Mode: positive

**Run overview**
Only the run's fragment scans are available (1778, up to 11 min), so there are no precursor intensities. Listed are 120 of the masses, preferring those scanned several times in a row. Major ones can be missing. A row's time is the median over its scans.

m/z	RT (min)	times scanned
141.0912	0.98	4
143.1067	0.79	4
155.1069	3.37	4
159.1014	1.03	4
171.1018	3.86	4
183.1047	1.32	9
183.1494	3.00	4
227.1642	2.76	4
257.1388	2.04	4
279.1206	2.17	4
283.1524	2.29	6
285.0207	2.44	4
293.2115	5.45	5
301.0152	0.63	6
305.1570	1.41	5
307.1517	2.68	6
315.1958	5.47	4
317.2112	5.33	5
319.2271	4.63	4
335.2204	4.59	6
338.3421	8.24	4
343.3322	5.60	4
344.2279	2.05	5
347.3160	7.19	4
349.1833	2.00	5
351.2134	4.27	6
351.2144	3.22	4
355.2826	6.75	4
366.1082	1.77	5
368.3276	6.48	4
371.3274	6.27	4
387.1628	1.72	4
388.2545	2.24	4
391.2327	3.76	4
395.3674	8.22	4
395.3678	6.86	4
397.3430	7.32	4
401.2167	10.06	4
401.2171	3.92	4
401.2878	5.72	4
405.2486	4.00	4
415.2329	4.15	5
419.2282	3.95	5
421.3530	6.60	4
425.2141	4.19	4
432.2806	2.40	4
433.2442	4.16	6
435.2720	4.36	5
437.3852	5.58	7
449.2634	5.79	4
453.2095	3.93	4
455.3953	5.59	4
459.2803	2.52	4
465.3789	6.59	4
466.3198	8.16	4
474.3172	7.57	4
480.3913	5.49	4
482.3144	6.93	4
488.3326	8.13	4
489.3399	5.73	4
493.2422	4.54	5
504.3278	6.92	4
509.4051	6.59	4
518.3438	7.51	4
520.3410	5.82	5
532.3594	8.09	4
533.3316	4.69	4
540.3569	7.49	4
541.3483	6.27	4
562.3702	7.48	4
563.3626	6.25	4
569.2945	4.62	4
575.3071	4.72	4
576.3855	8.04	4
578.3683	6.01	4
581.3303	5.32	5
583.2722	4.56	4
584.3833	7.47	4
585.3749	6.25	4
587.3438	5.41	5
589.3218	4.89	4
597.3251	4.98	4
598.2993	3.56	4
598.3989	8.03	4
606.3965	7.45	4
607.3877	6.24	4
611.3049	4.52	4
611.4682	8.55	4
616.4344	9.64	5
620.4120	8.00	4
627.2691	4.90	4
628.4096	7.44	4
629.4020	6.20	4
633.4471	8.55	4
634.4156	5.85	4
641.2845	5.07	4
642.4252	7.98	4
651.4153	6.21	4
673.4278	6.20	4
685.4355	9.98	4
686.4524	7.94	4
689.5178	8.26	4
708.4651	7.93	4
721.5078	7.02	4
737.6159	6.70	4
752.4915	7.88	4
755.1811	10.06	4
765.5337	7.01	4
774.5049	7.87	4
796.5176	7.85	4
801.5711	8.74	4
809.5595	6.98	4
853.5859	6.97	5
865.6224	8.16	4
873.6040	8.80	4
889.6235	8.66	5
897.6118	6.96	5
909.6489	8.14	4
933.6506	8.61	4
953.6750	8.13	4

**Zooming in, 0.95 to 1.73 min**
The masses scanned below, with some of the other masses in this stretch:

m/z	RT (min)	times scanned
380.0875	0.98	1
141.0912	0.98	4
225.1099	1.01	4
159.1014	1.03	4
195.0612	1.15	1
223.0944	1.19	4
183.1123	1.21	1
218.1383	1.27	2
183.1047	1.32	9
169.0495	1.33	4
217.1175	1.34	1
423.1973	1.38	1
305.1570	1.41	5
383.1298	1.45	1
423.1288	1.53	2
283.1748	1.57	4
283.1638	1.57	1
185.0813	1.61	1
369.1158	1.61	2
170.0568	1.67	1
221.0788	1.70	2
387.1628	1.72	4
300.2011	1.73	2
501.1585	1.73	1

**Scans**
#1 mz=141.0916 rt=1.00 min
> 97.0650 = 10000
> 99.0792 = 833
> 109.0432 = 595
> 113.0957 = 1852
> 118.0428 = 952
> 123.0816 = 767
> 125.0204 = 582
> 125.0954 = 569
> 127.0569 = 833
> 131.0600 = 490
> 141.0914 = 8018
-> Composition C8H13O2+; not identified further. This scan alone may not settle the call.
Fragment ions:
- 97.0650 C6H9O+ (loss of C2H4O)
- 113.0957 C7H13O+ (loss of CO)
- 141.0914 precursor

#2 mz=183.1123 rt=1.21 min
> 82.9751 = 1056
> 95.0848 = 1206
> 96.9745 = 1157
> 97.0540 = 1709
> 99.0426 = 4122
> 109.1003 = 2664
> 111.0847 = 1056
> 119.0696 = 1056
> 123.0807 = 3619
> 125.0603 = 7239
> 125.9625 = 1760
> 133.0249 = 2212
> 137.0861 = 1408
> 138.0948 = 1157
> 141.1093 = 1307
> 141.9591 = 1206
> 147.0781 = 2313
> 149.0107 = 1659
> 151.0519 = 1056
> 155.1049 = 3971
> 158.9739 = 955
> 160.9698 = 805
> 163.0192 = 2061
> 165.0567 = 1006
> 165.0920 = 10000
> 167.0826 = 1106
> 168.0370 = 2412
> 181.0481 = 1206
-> Best ion formula, uncertain: C9H15N2O2+. This scan alone may not settle the call.

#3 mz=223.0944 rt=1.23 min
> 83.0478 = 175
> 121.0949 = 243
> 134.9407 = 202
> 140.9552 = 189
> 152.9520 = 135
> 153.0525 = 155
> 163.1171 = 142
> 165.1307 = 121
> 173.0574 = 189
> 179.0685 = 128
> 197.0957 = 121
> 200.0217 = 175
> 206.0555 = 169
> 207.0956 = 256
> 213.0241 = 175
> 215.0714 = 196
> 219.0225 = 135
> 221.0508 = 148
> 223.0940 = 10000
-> Best ion formula, uncertain: C10H16NaO4+. This scan alone may not settle the call.

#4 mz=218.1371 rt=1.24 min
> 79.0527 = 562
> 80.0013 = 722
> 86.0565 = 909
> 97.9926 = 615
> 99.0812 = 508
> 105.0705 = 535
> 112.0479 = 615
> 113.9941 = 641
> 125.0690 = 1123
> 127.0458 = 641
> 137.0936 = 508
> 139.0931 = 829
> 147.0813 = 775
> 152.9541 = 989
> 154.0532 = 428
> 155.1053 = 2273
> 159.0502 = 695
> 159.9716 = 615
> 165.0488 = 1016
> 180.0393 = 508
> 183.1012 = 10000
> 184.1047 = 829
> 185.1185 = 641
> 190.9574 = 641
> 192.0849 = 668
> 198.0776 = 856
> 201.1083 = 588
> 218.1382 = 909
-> Losses from the precursor: H2O + NH3 to 183.1012. No formula scored well. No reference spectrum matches.

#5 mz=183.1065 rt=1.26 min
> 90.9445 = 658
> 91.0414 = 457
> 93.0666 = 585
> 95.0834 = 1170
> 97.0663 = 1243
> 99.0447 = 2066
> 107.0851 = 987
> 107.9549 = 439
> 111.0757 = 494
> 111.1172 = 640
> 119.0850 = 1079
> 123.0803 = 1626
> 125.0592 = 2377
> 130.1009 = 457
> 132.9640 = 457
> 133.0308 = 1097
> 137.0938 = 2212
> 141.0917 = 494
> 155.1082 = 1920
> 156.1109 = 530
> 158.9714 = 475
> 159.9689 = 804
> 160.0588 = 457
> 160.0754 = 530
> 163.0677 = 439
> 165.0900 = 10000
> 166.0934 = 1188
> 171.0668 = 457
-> By mass alone: 111.1172 C8H15+, 107.0851 C8H11+. No formula scored well. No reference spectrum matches.

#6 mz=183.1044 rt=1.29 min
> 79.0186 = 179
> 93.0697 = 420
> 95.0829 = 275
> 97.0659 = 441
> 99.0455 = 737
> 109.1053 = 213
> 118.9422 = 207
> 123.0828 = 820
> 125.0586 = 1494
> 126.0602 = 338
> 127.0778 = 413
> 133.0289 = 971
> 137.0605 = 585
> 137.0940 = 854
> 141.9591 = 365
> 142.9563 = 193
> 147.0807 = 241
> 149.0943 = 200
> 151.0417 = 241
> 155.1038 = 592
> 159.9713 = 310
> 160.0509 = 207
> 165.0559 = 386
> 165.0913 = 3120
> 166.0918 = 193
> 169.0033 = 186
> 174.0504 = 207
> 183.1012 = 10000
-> Losses from the precursor: C2H4O2 to 123.0828. No formula scored well. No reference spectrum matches.

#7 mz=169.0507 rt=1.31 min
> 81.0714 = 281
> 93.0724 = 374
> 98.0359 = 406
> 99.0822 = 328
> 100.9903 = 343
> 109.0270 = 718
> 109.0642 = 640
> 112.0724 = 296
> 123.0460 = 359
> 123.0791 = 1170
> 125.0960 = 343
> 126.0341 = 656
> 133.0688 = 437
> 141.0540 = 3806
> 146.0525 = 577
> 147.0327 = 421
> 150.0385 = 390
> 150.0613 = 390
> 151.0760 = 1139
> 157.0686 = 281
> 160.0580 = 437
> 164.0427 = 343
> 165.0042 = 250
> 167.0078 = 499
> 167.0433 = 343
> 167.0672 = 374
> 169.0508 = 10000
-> No formula scored well. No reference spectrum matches.

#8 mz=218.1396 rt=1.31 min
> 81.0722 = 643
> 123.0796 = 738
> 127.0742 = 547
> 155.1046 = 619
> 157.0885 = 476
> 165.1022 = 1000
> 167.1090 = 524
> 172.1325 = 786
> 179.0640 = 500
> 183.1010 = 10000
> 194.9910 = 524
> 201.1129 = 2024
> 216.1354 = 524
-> Ion C10H20NO4+, likely [M+NH4]+ of C10H16O4; structure open. This scan alone may not settle the call.
Chance of each structure for C10H16O4 [M+NH4]+:
- 6,9-dioxo-decanoic acid, CC(=O)CCC(=O)CCCCC(=O)O 0.23
- 2-[1-(carboxymethyl)cyclohexyl]acetic acid, O=C(O)CC1(CC(=O)O)CCCCC1 0.03
- none of these 0.74
Fragment ions:
- 123.0796 C8H11O+
- 172.1325 C9H18NO2+ (loss of CH2O2)
- 183.1010 C10H15O3+ (loss of H2O + NH3)
- 201.1129 C10H17O4+ (loss of NH3)

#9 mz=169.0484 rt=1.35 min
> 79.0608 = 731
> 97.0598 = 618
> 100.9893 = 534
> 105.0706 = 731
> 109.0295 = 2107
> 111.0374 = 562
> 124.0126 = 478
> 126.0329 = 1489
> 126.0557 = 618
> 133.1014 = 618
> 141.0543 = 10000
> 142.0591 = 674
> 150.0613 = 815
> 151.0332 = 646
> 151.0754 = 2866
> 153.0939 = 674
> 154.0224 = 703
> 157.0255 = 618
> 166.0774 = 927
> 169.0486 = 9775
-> Losses from the precursor: CO to 141.0543. No formula scored well. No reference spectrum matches.

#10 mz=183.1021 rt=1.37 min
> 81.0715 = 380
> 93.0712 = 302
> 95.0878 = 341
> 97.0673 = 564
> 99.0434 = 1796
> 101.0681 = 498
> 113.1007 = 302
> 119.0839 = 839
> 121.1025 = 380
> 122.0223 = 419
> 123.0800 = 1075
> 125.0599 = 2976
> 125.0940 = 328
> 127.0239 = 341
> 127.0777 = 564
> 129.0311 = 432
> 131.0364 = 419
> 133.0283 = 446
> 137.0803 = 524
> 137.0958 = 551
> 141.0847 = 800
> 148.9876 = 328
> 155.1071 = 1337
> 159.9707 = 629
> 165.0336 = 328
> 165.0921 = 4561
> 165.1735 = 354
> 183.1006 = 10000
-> Ion C10H15O3+, likely [M+H]+ of C10H14O3; structure open. This scan alone may not settle the call.
Fragment ions:
- 99.0434 C5H7O2+ (loss of C5H8O)
- 123.0800 C8H11O+ (loss of C2H4O2)
- 125.0599 C7H9O2+ (loss of C3H6O)
- 137.0958 C9H13O+ (loss of CH2O2)
- 155.1071 C9H15O2+ (loss of CO)
- 165.0921 C10H13O2+ (loss of H2O)
- 183.1006 precursor

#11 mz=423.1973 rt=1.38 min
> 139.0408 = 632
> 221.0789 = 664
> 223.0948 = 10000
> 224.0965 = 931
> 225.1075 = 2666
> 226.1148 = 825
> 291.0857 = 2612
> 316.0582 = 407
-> Best ion formula, uncertain: C20H32NaO8+. This scan alone may not settle the call.
Fragment ions:
- 221.0789 C10H14NaO4+
- 223.0948 C10H16NaO4+

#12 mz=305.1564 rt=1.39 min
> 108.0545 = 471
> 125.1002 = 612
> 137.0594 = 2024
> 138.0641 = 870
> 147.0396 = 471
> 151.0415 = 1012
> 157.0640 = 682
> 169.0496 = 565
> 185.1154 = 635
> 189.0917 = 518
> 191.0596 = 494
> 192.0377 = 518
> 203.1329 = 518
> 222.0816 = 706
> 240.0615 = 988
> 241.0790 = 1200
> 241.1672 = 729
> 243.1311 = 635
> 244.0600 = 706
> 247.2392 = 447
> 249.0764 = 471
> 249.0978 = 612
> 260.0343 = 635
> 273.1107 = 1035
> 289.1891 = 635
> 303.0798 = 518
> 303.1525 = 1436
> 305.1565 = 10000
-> Best ion formula, uncertain: C12H26NaO7+. This ion alone may not settle the call.

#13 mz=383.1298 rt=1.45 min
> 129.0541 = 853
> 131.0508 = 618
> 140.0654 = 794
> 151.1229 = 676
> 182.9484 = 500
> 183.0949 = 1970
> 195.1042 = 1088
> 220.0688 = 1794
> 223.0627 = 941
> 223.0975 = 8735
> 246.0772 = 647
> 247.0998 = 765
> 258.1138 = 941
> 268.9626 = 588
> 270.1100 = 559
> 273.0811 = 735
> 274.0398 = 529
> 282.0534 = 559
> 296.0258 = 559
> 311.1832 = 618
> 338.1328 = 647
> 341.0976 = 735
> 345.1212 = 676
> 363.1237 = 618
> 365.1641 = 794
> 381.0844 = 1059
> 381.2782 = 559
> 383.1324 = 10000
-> Best ion formula, uncertain: C16H24NaO9+. This scan alone may not settle the call.
Chance of each structure for C16H24O9 [M+Na]+:
- Deoxyloganic acid (Not validated), CC1CCC2C(C(=O)O)=COC(OC3OC(CO)C(O)C(O)C3O)C12 0.10
- none of these 0.90
Fragment ions:
- 129.0541 C6H9O3+
- 223.0975 C12H15O4+
- 383.1324 precursor

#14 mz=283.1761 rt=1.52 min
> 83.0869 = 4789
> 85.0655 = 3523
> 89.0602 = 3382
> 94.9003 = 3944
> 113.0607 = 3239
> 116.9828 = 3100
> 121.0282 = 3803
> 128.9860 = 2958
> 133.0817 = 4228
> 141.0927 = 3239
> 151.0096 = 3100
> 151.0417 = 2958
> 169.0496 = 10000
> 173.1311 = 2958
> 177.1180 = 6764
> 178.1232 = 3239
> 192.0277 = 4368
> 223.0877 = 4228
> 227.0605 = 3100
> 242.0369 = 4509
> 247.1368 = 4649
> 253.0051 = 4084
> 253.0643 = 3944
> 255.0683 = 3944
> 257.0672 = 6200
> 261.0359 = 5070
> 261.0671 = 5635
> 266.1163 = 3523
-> Composition C12H27O7+; not identified further. This scan alone may not settle the call.

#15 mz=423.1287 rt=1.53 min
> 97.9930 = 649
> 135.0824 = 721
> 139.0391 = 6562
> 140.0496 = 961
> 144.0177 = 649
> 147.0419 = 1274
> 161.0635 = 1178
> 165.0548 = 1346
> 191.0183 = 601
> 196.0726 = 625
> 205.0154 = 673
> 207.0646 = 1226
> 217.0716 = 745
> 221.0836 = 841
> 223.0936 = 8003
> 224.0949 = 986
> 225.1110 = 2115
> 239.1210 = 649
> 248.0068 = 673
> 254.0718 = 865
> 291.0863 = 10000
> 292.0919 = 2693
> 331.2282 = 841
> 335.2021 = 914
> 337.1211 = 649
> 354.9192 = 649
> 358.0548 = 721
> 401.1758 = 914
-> Ion C20H23O10+, likely [M+H]+ of C20H22O10; structure open. This scan alone may not settle the call.
Chance of each structure for C20H22O10 [M+H]+:
- OCC1OC(Oc2cc(O)c3c(c2)OC(c2ccc(O)c(O)c2)C(O)C3)C(O)C1O 0.09
- Oc1ccc(C2Oc3cc(OC4OCC(O)C(O)C4O)cc(O)c3CC2O)cc1O 0.08
- Oc1cc(O)c2c(c1)OC(c1ccc(O)c(O)c1)C(OC1OCC(O)C(O)C1O)C2 0.03
- none of these 0.80
Fragment ions:
- 139.0391 C7H7O3+
- 165.0548 C9H9O3+
- 191.0183 C6H7O7+
- 207.0646 C11H11O4+
- 217.0716 C9H13O6+
- 291.0863 C15H15O6+

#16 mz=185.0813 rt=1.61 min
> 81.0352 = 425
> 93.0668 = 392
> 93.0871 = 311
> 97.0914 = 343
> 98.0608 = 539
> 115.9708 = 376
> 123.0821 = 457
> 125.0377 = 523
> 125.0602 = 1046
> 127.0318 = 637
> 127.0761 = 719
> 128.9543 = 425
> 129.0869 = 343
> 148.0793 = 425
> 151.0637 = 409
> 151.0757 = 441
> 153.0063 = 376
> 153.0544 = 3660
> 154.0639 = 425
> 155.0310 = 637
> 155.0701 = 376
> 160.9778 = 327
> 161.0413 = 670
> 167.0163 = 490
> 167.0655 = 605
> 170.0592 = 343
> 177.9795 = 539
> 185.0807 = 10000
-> Composition C9H13O4+; not identified further.

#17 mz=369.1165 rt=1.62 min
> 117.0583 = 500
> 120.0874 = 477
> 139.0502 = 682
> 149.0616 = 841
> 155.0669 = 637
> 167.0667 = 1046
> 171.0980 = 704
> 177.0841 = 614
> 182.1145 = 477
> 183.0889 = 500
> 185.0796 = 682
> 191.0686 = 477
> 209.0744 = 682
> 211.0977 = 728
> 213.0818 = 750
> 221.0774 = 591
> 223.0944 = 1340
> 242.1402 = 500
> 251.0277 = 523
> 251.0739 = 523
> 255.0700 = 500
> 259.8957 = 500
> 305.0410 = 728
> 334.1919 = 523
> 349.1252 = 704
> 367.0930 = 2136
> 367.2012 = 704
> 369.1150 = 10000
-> Best ion formula, uncertain: C15H22NaO9+. This scan alone may not settle the call.

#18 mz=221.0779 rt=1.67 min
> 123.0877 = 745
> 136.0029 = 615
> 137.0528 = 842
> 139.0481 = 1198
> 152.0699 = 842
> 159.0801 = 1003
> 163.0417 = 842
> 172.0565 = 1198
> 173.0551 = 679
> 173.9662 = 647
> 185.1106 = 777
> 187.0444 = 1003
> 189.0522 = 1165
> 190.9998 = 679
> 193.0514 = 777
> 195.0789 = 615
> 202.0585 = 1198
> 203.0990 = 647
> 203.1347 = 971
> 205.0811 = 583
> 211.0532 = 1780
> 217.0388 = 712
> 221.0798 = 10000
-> Best ion formula, uncertain: C10H14NaO4+. This scan alone may not settle the call.

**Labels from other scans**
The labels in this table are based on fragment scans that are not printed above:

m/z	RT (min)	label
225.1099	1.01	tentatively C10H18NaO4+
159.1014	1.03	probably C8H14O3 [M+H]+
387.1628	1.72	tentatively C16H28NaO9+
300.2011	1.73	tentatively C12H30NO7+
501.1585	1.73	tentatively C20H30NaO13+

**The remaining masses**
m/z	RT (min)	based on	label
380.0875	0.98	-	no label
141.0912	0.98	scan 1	probably C8H13O2+
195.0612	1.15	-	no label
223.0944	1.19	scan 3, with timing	probably [M+Na]+ of the molecule that gives 218.1383 (C10H16O4)
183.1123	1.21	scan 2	tentatively C9H15N2O2+
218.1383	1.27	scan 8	probably C10H16O4 [M+NH4]+
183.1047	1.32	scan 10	probably C10H14O3 [M+H]+
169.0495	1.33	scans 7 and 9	no label
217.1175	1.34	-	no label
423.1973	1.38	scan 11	tentatively C20H32NaO8+
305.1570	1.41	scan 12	tentatively C12H26NaO7+
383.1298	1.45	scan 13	tentatively C16H24NaO9+
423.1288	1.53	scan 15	probably C20H22O10 [M+H]+
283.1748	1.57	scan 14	probably C12H27O7+
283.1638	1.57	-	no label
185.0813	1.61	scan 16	probably C9H13O4+
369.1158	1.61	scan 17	tentatively C15H22NaO9+
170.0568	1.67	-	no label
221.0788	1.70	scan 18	tentatively C10H14NaO4+

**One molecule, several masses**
- At 1.27 min, 2 masses probably come from one molecule, C10H16O4: 218.1383 [M+NH4]+ and 223.0944 [M+Na]+.